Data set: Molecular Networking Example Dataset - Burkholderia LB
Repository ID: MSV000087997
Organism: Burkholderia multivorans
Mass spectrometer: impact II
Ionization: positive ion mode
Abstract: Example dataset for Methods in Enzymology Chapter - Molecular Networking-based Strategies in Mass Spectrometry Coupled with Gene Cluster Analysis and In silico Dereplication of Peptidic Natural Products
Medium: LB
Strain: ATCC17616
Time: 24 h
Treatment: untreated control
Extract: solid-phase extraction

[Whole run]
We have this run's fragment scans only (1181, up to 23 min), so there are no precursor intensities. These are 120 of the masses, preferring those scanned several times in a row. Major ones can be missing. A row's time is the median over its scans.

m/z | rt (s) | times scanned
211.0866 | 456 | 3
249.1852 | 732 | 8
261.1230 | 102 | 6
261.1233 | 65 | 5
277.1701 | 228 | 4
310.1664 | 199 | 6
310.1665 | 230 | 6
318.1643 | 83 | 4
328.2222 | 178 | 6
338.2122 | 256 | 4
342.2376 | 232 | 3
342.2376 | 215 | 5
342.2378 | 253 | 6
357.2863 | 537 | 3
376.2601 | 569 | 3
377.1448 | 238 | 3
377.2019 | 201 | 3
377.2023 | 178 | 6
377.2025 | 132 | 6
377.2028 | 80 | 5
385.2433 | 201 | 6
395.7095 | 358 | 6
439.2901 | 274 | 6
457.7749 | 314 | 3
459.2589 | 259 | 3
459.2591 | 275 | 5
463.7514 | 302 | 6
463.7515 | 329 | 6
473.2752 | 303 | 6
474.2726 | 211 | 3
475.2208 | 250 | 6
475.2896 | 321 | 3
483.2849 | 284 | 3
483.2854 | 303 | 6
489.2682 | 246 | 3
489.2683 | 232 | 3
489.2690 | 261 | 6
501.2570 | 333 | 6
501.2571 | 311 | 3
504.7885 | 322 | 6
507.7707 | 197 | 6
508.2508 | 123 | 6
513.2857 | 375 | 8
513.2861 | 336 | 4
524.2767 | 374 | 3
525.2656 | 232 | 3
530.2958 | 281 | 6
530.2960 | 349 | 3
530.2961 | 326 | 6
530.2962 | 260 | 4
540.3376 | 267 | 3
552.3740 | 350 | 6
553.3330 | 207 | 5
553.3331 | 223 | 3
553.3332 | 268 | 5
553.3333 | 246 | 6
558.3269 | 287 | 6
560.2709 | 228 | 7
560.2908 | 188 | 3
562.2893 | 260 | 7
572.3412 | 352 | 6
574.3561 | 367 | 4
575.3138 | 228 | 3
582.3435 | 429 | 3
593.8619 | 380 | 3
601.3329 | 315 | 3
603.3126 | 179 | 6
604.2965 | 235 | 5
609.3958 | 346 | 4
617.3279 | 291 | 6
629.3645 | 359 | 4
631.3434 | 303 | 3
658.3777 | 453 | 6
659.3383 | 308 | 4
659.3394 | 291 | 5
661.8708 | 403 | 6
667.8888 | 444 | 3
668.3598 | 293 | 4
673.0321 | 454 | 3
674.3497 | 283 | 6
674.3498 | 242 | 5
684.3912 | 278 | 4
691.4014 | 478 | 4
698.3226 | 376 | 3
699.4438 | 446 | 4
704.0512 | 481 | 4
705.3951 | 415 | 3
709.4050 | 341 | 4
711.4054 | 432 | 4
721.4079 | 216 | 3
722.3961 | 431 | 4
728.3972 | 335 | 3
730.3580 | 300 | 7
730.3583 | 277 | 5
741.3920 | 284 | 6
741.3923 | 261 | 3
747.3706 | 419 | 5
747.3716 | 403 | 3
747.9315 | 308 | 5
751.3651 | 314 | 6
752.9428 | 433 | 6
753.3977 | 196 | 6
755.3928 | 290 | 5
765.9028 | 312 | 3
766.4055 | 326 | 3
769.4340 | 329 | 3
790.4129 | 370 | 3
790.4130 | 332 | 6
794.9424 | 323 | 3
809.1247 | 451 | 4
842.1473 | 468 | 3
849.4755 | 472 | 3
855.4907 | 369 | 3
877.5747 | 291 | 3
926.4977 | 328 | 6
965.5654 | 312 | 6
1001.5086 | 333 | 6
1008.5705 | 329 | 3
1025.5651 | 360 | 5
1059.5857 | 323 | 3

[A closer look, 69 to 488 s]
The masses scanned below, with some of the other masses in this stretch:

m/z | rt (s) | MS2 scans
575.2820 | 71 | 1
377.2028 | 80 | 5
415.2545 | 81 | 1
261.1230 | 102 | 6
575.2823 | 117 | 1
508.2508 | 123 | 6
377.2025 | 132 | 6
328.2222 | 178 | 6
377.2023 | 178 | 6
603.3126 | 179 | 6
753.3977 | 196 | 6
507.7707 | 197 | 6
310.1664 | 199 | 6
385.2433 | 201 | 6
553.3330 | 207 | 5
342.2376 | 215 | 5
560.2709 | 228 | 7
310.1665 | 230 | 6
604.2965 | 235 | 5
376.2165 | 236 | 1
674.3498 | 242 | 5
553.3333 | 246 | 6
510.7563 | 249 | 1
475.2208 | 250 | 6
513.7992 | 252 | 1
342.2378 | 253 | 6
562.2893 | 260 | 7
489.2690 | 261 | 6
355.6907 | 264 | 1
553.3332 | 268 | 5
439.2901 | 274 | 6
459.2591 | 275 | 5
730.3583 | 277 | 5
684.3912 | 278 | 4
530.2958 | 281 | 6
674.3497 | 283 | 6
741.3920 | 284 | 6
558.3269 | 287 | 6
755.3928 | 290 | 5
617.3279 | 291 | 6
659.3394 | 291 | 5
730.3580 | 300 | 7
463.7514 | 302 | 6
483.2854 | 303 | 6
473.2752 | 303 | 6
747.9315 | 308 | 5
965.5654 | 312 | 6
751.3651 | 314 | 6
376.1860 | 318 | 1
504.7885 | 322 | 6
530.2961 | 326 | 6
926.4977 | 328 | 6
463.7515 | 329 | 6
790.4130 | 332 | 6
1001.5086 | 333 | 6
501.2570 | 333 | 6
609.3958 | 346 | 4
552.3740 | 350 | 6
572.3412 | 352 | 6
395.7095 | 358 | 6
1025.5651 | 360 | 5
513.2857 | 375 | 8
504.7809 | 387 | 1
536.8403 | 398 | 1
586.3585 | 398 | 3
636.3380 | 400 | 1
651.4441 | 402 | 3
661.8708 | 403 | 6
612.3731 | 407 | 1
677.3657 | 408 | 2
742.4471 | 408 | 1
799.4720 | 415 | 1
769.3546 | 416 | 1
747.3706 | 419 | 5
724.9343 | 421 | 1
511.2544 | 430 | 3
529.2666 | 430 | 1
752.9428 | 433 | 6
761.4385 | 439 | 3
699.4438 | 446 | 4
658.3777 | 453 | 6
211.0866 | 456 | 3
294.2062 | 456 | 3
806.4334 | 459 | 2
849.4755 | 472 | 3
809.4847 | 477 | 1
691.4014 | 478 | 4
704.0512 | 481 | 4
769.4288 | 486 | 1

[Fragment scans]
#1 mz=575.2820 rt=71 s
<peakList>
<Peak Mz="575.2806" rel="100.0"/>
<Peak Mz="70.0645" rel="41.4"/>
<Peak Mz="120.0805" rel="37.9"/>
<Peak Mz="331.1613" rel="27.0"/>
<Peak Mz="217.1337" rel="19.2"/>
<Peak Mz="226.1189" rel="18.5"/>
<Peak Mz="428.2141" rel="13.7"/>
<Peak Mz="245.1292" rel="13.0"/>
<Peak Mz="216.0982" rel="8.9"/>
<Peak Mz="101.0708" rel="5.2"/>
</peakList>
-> Likely NC(=O)CCC(NC(=O)C1CCCN1C(=O)C1CCCN1C(=O)C(N)Cc1ccccc1)C(=O)NC(CO)C(=O)O or a close isomer (C27H38N6O8, [M+H]+).
Peak assignments:
  575.2806 = precursor
  331.1613 = C13H23N4O6+
  245.1292 = C14H17N2O2+
  226.1189 = C10H16N3O3+
  217.1337 = C13H17N2O+
  216.0982 = C8H14N3O4+
  120.0805 = C8H10N+
  101.0708 = C4H9N2O+
  70.0645 = C4H8N+

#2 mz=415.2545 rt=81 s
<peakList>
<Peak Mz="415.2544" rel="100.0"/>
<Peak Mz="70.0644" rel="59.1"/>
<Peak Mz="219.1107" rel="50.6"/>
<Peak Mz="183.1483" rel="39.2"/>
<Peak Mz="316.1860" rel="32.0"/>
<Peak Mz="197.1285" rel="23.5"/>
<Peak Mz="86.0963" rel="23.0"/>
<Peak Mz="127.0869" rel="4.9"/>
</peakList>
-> C19H35N4O6+; most likely C19H34N4O6 as [M+H]+. No structure assigned. A better scan would help confirm this.
Chance of each structure for C19H34N4O6 [M+H]+:
  7% CC(C)CC(NC(=O)C1CCCN1C(=O)C(N)C(C)C)C(=O)NC(CO)C(=O)O (in silico)
  5% CCC(C)C(NC(=O)C1CCCN1C(=O)C(N)C(C)C)C(=O)NC(CO)C(=O)O (in silico)
  88% something else
Peak assignments:
  415.2544 = precursor
  316.1860 = C14H26N3O5+
  219.1107 = C12H15N2O2+
  197.1285 = C10H17N2O2+
  127.0869 = C6H11N2O+
  86.0963 = C5H12N+
  70.0644 = C4H8N+

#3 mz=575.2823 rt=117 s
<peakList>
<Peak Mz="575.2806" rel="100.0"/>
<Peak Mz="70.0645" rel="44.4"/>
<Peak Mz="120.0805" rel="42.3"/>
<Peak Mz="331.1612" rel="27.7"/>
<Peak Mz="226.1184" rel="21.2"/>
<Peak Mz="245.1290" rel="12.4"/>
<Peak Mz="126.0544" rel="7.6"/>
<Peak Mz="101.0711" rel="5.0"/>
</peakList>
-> Likely NC(=O)CCC(NC(=O)C1CCCN1C(=O)C1CCCN1C(=O)C(N)Cc1ccccc1)C(=O)NC(CO)C(=O)O or a close isomer (C27H38N6O8, [M+H]+).
Peak assignments:
  575.2806 = precursor
  331.1612 = C13H23N4O6+
  245.1290 = C14H17N2O2+
  226.1184 = C10H16N3O3+
  126.0544 = C6H8NO2+
  120.0805 = C8H10N+
  101.0711 = C4H9N2O+
  70.0645 = C4H8N+

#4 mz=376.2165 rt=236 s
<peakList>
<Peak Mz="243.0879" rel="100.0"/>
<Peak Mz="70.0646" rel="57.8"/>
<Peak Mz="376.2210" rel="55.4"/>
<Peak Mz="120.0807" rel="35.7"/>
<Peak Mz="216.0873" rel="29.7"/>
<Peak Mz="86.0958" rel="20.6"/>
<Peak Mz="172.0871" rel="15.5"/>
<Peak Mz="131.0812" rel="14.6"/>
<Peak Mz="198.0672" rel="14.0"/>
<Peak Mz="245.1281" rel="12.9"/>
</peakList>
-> By mass alone: 120.0807 C8H10N+, 86.0958 C5H12N+, 70.0646 C4H8N+. No formula scored well. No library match.

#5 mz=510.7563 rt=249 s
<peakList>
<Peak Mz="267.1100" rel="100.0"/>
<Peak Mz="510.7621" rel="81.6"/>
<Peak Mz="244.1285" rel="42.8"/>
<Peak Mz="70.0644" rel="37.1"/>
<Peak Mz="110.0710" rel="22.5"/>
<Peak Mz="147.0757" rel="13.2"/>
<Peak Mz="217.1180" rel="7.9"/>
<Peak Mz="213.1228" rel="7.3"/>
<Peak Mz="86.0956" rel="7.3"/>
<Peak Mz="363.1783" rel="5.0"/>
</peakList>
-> By mass alone: 86.0956 C5H12N+, 70.0644 C4H8N+. No formula scored well. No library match.

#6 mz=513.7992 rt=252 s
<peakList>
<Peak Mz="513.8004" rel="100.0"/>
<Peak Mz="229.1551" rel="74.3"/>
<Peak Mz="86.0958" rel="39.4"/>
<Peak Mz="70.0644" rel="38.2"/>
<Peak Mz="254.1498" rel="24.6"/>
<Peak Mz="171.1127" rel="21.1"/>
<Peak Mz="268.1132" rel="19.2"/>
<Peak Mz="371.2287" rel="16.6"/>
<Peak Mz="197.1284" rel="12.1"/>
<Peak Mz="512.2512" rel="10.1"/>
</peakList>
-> By mass alone: 86.0958 C5H12N+, 70.0644 C4H8N+. No formula scored well. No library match.

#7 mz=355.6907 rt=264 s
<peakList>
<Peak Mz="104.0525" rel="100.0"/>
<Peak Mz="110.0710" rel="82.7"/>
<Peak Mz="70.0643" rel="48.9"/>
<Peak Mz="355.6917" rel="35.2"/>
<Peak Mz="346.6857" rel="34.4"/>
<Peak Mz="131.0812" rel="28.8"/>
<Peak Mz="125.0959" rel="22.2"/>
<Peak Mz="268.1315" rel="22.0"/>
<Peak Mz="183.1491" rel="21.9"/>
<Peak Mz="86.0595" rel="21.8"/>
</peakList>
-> By mass alone: 86.0595 C4H8NO+, 70.0643 C4H8N+. No formula scored well. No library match.

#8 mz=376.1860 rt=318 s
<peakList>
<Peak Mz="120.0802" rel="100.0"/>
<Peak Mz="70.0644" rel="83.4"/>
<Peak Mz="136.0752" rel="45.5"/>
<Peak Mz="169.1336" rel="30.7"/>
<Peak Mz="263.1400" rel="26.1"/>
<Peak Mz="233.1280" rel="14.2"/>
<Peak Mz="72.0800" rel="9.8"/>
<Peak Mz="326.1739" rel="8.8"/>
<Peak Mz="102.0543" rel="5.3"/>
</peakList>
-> C19H26N3O5+; most likely C19H25N3O5 as [M+H]+. No structure assigned.
Peak assignments:
  263.1400 = C14H19N2O3+
  233.1280 = C13H17N2O2+
  169.1336 = C9H17N2O+
  136.0752 = C8H10NO+
  120.0802 = C8H10N+
  102.0543 = C4H8NO2+
  72.0800 = C4H10N+
  70.0644 = C4H8N+

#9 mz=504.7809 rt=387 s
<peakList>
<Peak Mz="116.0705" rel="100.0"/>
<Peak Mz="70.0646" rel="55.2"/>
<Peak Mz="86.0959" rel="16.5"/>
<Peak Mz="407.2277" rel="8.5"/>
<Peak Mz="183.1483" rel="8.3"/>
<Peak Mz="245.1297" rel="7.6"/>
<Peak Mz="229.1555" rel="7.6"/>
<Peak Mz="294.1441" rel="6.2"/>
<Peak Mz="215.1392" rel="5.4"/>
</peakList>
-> By mass alone: 116.0705 C5H10NO2+, 86.0959 C5H12N+, 70.0646 C4H8N+. No formula scored well. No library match.

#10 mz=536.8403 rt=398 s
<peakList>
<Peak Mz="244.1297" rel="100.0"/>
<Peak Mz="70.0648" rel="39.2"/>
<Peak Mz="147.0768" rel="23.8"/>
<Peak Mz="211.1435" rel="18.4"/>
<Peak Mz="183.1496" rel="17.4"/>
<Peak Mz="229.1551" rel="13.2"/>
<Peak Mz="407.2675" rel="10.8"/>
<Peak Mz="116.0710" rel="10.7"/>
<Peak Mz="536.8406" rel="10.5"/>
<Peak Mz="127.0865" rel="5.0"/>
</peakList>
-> By mass alone: 116.0710 C5H10NO2+, 70.0648 C4H8N+. No formula scored well. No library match.

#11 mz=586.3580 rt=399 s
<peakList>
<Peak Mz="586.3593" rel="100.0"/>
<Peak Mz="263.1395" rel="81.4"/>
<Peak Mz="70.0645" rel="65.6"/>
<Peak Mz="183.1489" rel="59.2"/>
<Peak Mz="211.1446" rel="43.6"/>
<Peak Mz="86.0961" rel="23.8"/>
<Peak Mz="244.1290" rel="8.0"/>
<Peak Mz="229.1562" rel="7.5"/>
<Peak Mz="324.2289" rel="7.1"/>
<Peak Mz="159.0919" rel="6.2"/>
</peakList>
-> C31H48N5O6+; most likely C31H47N5O6 as [M+H]+. No structure assigned.
Chance of each structure for C31H47N5O6 [M+H]+:
  27% CC(C)CC(N)C(=O)N1CCCC1C(=O)NC(CC(C)C)C(=O)N1CCCC1C(=O)NC(Cc1ccccc1)C(=O)O
  6% CCC(C)C(NC(=O)C1CCCN1C(=O)C(N)CC(C)C)C(=O)N1CCCC1C(=O)NC(Cc1ccccc1)C(=O)O (in silico)
  3% CCC(C)C(N)C(=O)N1CCCC1C(=O)NC(CC(C)C)C(=O)N1CCCC1C(=O)NC(Cc1ccccc1)C(=O)O (in silico)
  64% something else
Peak assignments:
  586.3593 = precursor
  263.1395 = C14H19N2O3+
  244.1290 = C10H18N3O4+
  211.1446 = C11H19N2O2+
  159.0919 = C10H11N2+
  86.0961 = C5H12N+
  70.0645 = C4H8N+

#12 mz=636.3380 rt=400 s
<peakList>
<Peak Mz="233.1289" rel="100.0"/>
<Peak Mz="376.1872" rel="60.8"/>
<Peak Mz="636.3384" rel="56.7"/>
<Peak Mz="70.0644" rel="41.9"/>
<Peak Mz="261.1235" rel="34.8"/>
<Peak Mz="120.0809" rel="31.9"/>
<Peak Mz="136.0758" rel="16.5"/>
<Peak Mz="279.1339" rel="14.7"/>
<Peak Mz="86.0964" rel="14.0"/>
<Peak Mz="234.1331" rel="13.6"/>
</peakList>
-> C34H46N5O7+; most likely C34H45N5O7 as [M+H]+. No structure assigned.
Chance of each structure for C34H45N5O7 [M+H]+:
  7% CCC(C)C(NC(=O)C(N)Cc1ccccc1)C(=O)N1CCCC1C(=O)NC(Cc1ccc(O)cc1)C(=O)N1CCCC1C(=O)O (in silico)
  3% CC(C)CC(NC(=O)C(N)Cc1ccccc1)C(=O)N1CCCC1C(=O)NC(Cc1ccc(O)cc1)C(=O)N1CCCC1C(=O)O (in silico)
  90% something else
Peak assignments:
  636.3384 = precursor
  279.1339 = C14H19N2O4+
  261.1235 = C14H17N2O3+
  233.1289 = C13H17N2O2+
  136.0758 = C8H10NO+
  120.0809 = C8H10N+
  86.0964 = C5H12N+
  70.0644 = C4H8N+

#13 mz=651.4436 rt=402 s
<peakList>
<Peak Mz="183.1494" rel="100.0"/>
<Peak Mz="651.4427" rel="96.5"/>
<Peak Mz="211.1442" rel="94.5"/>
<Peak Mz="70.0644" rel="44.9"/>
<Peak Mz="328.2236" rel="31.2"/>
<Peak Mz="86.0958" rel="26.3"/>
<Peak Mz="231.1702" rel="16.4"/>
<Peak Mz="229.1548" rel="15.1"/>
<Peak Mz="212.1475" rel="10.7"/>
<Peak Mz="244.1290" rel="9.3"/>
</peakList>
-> Ion formula C33H59N6O7+; adduct and structure open.
Peak assignments:
  651.4427 = precursor
  244.1290 = C10H18N3O4+
  231.1702 = C11H23N2O3+
  229.1548 = C11H21N2O3+
  211.1442 = C11H19N2O2+
  86.0958 = C5H12N+
  70.0644 = C4H8N+

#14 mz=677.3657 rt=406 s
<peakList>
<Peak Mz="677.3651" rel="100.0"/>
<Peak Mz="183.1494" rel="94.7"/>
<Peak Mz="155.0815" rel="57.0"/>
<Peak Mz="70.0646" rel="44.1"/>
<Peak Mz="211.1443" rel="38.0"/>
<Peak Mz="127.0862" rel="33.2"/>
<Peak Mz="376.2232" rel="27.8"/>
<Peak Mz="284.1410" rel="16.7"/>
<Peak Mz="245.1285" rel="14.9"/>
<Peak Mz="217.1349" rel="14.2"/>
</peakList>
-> C36H49N6O7+; most likely C36H48N6O7 as [M+H]+. No structure assigned.
Chance of each structure for C36H48N6O7 [M+H]+:
  11% CC(C)CC(NC(=O)C1CCCN1C(=O)C(Cc1ccccc1)NC(=O)C1CCCN1C(=O)CN)C(=O)NC(Cc1ccccc1)C(=O)O (in silico)
  5% CCC(C)C(NC(=O)C1CCCN1C(=O)C(Cc1ccccc1)NC(=O)C1CCCN1C(=O)CN)C(=O)NC(Cc1ccccc1)C(=O)O (in silico)
  84% something else
Peak assignments:
  677.3651 = precursor
  245.1285 = C14H17N2O2+
  217.1349 = C13H17N2O+
  211.1443 = C11H19N2O2+
  155.0815 = C7H11N2O2+
  127.0862 = C6H11N2O+
  70.0646 = C4H8N+

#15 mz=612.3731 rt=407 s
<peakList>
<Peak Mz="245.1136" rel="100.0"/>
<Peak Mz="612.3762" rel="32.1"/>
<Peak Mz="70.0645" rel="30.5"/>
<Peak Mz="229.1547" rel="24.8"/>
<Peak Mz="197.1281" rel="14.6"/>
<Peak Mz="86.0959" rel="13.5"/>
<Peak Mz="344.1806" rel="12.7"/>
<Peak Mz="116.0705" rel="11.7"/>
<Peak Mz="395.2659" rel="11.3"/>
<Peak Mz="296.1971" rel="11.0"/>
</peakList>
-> By mass alone: 116.0705 C5H10NO2+, 86.0959 C5H12N+, 70.0645 C4H8N+. No formula scored well. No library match.

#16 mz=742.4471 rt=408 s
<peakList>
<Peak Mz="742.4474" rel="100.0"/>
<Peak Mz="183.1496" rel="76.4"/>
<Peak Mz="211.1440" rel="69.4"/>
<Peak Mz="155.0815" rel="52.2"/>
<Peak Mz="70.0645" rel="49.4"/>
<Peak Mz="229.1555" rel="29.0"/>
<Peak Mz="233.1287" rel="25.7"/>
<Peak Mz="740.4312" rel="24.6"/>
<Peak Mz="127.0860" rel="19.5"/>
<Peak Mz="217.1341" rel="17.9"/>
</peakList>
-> C38H60N7O8+; most likely C38H59N7O8 as [M+H]+. No structure assigned.
Chance of each structure for C38H59N7O8 [M+H]+:
  27% CCC(C)C(NC(=O)C(NC(=O)C1CCCN1C(=O)C(Cc1ccccc1)NC(=O)C1CCCN1C(=O)CN)C(C)CC)C(=O)NC(C(=O)O)C(C)C
  10% CCC(C)C(NC(=O)C1CCCN1C(=O)C(Cc1ccccc1)NC(=O)C1CCCN1C(=O)CN)C(=O)NC(CC(C)C)C(=O)NC(C(=O)O)C(C)C
  63% something else
Peak assignments:
  742.4474 = precursor
  233.1287 = C13H17N2O2+
  229.1555 = C11H21N2O3+
  217.1341 = C13H17N2O+
  211.1440 = C11H19N2O2+
  155.0815 = C7H11N2O2+
  127.0860 = C6H11N2O+
  70.0645 = C4H8N+

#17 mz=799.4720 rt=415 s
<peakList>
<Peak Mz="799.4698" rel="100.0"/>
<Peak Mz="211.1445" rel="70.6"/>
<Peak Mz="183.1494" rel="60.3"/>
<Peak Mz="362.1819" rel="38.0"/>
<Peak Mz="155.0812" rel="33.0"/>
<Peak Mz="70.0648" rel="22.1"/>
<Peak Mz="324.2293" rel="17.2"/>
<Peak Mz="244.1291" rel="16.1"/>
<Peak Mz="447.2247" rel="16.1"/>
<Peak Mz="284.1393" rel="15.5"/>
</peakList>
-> Best ion formula, uncertain: C40H63N8O9+.
Peak assignments:
  799.4698 = precursor
  284.1393 = C16H18N3O2+
  211.1445 = C11H19N2O2+
  155.0812 = C7H11N2O2+
  70.0648 = C4H8N+

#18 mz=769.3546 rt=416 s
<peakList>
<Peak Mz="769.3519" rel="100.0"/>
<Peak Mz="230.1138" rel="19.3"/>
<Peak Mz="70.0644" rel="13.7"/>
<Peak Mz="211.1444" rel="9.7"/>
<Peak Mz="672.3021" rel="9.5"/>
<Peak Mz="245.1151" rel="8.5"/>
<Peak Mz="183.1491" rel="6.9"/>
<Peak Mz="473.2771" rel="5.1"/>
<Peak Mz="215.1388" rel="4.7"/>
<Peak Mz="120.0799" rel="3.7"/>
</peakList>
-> C39H50N6NaO9+; most likely C39H50N6O9 as [M+Na]+. No structure assigned. Another ion of the same compound would help confirm this.
Peak assignments:
  769.3519 = precursor
  120.0799 = C8H10N+
  70.0644 = C4H8N+

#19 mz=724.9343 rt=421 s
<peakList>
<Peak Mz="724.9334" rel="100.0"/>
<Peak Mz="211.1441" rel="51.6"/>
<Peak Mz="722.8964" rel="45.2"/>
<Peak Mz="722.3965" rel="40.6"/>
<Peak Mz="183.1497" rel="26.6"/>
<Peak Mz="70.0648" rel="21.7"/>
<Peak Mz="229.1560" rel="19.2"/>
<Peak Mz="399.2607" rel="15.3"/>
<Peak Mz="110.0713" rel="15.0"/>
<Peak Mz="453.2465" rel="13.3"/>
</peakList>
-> By mass alone: 70.0648 C4H8N+. No formula scored well. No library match.

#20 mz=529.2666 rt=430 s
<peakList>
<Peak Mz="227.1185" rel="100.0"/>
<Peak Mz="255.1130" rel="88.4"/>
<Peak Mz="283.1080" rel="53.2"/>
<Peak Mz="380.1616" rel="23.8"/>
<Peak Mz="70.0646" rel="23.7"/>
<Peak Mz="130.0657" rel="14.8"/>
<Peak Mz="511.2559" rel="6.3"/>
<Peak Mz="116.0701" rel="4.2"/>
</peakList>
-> Ion formula C27H37N4O7+; adduct and structure open. Another ion of the same compound would help confirm this.
Peak assignments:
  511.2559 = C27H35N4O6+
  283.1080 = C16H15N2O3+
  255.1130 = C15H15N2O2+
  227.1185 = C14H15N2O+
  130.0657 = C9H8N+
  116.0701 = C5H10NO2+
  70.0646 = C4H8N+

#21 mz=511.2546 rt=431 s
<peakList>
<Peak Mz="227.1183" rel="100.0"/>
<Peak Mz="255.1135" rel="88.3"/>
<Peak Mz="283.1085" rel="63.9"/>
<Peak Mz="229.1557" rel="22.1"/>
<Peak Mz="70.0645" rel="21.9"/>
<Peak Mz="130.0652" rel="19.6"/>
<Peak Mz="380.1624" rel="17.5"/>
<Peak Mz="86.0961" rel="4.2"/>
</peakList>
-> C27H35N4O6+; most likely C27H34N4O6 as [M+H]+. No structure assigned.
Peak assignments:
  283.1085 = C16H15N2O3+
  255.1135 = C15H15N2O2+
  229.1557 = C11H21N2O3+
  227.1183 = C14H15N2O+
  130.0652 = C9H8N+
  86.0961 = C5H12N+
  70.0645 = C4H8N+

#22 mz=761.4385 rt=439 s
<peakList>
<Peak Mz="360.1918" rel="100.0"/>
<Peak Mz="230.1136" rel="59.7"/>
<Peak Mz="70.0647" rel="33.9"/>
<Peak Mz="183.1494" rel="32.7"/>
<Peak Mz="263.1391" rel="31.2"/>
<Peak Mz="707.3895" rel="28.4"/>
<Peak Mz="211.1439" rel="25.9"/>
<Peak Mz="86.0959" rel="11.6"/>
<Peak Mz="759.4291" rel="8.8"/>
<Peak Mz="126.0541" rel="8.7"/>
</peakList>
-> By mass alone: 86.0959 C5H12N+, 70.0647 C4H8N+. No formula scored well. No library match.

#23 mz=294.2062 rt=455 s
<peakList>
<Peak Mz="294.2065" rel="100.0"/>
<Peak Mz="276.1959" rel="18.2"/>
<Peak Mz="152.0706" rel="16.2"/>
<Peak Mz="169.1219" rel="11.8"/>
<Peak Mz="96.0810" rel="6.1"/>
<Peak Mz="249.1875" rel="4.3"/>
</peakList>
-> Ion formula C17H28NO3+; adduct and structure open.
Peak assignments:
  294.2065 = precursor
  276.1959 = C17H26NO2+
  169.1219 = C10H17O2+
  152.0706 = C8H10NO2+
  96.0810 = C6H10N+

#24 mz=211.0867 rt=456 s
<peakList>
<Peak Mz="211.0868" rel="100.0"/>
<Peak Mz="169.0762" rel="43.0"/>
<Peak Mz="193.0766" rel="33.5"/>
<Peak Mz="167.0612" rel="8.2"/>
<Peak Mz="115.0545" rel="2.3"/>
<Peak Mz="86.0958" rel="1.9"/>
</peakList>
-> Best structure, with high confidence: 1-acetyl beta carboline, CC(=O)c1nccc2c1[nH]c1ccccc12 (C13H10N2O, [M+H]+). Class: Harmala alkaloids.
Chance of each structure for C13H10N2O [M+H]+:
  92% 1-acetyl beta carboline, CC(=O)c1nccc2c1[nH]c1ccccc12
  8% something else
Peak assignments:
  211.0868 = precursor
  193.0766 = C13H9N2+
  169.0762 = C11H9N2+
  167.0612 = C11H7N2+
  115.0545 = C9H7+

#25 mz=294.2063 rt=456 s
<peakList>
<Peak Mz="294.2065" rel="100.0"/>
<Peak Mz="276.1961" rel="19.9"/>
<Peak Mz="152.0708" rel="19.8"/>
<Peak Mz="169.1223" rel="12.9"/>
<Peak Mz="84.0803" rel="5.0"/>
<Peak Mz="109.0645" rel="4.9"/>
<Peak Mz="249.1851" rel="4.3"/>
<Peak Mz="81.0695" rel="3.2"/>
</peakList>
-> Ion formula C17H28NO3+; adduct and structure open.
Peak assignments:
  294.2065 = precursor
  276.1961 = C17H26NO2+
  249.1851 = C16H25O2+
  169.1223 = C10H17O2+
  152.0708 = C8H10NO2+
  109.0645 = C7H9O+
  84.0803 = C5H10N+
  81.0695 = C6H9+

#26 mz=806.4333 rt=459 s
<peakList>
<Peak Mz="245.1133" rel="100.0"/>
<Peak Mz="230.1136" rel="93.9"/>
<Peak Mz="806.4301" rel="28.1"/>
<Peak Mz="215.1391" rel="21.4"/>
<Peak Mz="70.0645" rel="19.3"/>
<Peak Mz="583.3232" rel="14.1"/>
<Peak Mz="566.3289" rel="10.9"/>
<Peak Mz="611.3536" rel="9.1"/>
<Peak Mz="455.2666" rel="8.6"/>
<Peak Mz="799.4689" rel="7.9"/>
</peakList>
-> By mass alone: 70.0645 C4H8N+. No formula scored well. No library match.

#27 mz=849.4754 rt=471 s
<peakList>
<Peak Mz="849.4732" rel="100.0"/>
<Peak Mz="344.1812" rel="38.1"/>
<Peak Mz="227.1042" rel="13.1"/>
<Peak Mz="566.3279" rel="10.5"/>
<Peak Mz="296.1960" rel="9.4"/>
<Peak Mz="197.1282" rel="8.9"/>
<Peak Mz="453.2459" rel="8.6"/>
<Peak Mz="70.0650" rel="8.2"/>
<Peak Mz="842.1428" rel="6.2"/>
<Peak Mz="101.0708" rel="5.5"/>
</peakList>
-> By mass alone: 101.0708 C4H9N2O+, 70.0650 C4H8N+. No formula scored well. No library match.

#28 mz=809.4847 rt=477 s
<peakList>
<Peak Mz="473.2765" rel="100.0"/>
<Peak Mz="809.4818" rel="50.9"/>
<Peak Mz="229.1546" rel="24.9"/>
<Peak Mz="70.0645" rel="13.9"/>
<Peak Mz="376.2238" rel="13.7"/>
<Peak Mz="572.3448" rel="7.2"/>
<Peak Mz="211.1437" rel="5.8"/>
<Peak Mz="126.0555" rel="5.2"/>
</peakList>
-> By mass alone: 126.0555 C6H8NO2+, 70.0645 C4H8N+. No formula scored well. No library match.

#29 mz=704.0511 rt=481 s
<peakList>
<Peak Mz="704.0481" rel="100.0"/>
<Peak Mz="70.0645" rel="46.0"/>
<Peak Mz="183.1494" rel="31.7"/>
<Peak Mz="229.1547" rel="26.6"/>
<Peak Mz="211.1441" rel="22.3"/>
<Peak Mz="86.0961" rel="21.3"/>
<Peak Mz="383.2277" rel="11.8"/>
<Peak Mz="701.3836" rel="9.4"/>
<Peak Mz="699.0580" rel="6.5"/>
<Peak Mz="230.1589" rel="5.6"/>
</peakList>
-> Formula C18H20F3N3O23 ([M+H]+), rings plus double bonds: 9. No structure assigned.
Peak assignments:
  704.0481 = precursor
  86.0961 = C5H12N+
  70.0645 = C4H8N+

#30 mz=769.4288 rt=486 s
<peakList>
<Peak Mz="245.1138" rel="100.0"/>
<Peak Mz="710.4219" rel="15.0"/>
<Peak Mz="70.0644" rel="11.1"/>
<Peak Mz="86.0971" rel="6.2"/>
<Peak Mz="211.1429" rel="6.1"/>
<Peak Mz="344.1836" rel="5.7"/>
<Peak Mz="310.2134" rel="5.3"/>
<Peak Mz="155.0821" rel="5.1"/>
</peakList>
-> By mass alone: 86.0971 C5H12N+, 70.0644 C4H8N+. No formula scored well. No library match.

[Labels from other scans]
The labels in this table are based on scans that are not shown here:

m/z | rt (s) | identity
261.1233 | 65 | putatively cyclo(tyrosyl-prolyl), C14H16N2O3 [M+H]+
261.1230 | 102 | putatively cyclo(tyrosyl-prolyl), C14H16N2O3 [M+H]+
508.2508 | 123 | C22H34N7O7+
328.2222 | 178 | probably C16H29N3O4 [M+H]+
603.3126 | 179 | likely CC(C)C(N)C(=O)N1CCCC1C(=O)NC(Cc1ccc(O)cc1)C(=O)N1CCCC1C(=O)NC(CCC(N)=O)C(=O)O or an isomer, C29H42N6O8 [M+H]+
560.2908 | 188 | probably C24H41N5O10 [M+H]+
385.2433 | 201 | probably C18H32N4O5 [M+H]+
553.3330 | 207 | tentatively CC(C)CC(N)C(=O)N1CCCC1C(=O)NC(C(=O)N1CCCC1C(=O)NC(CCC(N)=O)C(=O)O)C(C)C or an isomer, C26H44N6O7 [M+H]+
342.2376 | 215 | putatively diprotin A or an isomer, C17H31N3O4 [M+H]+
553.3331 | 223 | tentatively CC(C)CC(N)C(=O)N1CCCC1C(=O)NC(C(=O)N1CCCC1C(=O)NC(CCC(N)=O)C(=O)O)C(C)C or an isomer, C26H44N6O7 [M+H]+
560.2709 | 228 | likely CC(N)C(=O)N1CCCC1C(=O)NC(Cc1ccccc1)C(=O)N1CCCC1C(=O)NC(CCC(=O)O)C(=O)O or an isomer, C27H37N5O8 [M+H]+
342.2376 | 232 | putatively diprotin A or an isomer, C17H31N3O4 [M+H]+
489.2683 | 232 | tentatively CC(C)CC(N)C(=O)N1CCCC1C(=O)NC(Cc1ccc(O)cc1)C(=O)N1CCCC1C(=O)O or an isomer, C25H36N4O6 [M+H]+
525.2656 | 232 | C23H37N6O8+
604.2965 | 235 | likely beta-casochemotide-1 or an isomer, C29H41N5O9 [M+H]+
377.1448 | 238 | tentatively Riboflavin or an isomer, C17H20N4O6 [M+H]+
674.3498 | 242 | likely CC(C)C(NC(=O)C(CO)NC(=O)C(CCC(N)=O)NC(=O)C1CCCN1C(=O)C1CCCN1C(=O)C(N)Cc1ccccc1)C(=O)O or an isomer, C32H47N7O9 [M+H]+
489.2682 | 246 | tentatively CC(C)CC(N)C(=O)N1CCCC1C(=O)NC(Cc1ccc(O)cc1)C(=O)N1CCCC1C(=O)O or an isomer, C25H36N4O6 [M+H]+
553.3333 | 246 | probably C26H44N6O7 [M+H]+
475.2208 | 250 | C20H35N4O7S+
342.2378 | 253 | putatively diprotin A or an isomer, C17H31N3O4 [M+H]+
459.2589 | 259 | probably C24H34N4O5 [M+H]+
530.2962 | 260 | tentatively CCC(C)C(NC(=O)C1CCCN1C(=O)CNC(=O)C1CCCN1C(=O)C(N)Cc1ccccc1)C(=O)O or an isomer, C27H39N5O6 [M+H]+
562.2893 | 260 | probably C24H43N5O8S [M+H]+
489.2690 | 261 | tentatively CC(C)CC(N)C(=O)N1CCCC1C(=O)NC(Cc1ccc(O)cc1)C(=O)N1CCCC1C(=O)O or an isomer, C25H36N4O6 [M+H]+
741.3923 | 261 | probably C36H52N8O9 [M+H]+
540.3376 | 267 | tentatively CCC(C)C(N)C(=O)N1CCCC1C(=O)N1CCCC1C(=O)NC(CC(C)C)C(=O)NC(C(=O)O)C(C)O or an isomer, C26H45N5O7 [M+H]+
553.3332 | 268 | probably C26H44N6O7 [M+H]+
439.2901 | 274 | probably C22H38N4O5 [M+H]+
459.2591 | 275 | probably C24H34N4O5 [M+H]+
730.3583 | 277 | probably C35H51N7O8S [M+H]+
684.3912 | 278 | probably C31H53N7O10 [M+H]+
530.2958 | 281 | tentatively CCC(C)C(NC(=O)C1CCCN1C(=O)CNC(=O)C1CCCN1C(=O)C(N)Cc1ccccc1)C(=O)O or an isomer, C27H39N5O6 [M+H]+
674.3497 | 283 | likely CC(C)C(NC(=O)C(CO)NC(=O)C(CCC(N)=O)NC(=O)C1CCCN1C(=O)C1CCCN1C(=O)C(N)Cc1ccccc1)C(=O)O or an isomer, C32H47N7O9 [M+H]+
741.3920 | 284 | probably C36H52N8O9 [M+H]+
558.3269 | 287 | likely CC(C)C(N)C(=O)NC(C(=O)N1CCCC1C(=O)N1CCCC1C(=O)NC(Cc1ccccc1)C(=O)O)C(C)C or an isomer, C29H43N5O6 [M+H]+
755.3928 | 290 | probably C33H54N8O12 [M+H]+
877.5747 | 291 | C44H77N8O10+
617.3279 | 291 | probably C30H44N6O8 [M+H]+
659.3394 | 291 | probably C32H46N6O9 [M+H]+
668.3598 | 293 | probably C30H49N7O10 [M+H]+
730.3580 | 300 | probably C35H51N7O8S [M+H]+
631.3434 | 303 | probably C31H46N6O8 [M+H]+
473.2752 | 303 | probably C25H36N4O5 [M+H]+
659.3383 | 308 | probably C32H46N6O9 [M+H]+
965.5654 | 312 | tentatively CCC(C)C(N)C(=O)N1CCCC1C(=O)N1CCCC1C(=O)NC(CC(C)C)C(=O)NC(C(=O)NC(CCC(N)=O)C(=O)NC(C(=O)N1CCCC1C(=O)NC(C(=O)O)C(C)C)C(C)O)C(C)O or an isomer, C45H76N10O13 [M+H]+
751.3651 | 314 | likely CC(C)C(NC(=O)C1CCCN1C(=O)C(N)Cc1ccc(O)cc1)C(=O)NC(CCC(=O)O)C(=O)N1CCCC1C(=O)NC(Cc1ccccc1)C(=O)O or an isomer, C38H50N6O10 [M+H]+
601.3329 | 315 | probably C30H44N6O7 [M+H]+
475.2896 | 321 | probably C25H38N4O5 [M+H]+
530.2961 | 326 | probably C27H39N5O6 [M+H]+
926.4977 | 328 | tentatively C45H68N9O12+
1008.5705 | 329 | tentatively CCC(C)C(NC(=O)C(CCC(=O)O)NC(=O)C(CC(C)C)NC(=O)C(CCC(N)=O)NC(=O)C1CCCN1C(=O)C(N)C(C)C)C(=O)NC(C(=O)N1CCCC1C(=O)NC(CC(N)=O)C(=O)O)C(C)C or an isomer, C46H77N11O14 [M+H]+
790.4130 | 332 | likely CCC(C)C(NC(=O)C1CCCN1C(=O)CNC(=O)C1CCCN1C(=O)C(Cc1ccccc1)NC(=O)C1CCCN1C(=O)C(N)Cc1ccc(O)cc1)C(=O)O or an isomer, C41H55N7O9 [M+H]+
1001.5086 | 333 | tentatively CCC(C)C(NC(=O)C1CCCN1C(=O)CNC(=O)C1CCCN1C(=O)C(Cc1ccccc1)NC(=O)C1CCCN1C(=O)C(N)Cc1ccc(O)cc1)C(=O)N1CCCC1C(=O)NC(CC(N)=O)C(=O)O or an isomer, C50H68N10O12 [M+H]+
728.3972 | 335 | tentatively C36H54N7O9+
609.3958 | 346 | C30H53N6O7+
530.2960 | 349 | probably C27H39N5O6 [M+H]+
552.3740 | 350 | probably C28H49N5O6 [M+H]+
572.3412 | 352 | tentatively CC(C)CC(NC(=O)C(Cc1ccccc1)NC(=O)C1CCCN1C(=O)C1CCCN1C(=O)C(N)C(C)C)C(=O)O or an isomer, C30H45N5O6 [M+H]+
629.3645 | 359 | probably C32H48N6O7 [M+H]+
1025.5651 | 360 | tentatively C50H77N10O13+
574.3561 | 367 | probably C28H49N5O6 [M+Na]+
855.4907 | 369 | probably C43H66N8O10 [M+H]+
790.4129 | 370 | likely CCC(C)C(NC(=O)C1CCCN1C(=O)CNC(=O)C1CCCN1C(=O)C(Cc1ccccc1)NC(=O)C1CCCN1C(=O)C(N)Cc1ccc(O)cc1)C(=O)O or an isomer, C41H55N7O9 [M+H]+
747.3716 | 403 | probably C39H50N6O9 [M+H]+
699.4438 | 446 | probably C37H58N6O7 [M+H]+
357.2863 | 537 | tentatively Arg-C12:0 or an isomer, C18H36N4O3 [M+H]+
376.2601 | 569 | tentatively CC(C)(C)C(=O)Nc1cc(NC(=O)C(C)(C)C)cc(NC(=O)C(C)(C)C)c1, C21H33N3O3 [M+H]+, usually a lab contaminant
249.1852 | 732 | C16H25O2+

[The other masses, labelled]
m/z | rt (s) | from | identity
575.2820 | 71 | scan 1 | likely NC(=O)CCC(NC(=O)C1CCCN1C(=O)C1CCCN1C(=O)C(N)Cc1ccccc1)C(=O)NC(CO)C(=O)O or an isomer, C27H38N6O8 [M+H]+
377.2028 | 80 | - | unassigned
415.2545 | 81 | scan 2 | probably C19H34N4O6 [M+H]+
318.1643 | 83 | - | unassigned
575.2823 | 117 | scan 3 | likely NC(=O)CCC(NC(=O)C1CCCN1C(=O)C1CCCN1C(=O)C(N)Cc1ccccc1)C(=O)NC(CO)C(=O)O or an isomer, C27H38N6O8 [M+H]+
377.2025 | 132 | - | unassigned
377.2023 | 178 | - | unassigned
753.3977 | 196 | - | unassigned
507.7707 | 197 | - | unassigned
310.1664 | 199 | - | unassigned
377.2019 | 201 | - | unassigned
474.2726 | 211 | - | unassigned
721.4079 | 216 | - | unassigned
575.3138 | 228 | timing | probably [M+Na]+ of the molecule that gives 553.3331 (C26H44N6O7)
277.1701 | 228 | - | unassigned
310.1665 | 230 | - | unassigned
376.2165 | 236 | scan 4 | unassigned
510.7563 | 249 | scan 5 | unassigned
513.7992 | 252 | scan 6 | unassigned
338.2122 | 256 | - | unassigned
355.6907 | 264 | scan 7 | unassigned
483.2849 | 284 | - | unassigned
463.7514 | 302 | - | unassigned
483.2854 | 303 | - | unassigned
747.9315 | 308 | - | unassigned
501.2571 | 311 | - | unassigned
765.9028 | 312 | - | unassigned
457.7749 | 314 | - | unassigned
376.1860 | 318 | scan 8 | probably C19H25N3O5 [M+H]+
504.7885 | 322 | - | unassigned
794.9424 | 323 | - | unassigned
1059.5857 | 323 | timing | probably [2M+H]+ of the molecule that gives 530.2961 (C27H39N5O6)
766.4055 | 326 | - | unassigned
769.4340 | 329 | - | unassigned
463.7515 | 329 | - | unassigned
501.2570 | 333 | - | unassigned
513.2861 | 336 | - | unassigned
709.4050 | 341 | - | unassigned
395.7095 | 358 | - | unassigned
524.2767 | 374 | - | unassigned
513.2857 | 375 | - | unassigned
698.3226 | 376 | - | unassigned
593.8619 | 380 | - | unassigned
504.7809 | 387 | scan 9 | unassigned
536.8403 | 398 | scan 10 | unassigned
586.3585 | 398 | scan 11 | probably C31H47N5O6 [M+H]+
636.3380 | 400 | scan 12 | probably C34H45N5O7 [M+H]+
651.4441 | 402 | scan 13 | C33H59N6O7+
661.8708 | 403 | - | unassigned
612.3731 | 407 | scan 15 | unassigned
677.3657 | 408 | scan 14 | probably C36H48N6O7 [M+H]+
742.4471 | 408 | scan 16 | probably C38H59N7O8 [M+H]+
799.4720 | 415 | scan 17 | tentatively C40H63N8O9+
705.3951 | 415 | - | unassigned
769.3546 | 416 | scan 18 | probably C39H50N6O9 [M+Na]+
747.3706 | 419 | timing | probably [M+H]+ of the molecule that gives 769.3546 (C39H50N6O9)
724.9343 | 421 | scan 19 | unassigned
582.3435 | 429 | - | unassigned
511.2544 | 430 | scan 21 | probably C27H34N4O6 [M+H]+
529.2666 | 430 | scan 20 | probably C27H37N4O7+
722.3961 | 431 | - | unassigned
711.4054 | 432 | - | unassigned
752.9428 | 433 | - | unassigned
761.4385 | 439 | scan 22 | unassigned
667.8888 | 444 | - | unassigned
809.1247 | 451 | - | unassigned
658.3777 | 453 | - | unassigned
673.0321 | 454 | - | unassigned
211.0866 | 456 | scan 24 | 1-acetyl beta carboline, C13H10N2O [M+H]+
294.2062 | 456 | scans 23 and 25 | C17H28NO3+
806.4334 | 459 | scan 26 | unassigned
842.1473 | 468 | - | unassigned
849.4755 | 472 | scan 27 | unassigned
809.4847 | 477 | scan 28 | unassigned
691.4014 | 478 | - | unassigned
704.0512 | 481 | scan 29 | probably C18H20F3N3O23 [M+H]+
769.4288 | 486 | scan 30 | unassigned

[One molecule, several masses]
- At 223 s, 2 masses probably come from one molecule, tentatively CC(C)CC(N)C(=O)N1CCCC1C(=O)NC(C(=O)N1CCCC1C(=O)NC(CCC(N)=O)C(=O)O)C(C)C or an isomer (C26H44N6O7): 553.3331 [M+H]+ and 575.3138 [M+Na]+.
- At 326 s, 2 masses probably come from one molecule, C27H39N5O6: 530.2961 [M+H]+ and 1059.5857 [2M+H]+.
- At 416 s, 2 masses probably come from one molecule, C39H50N6O9: 769.3546 [M+Na]+ and 747.3706 [M+H]+.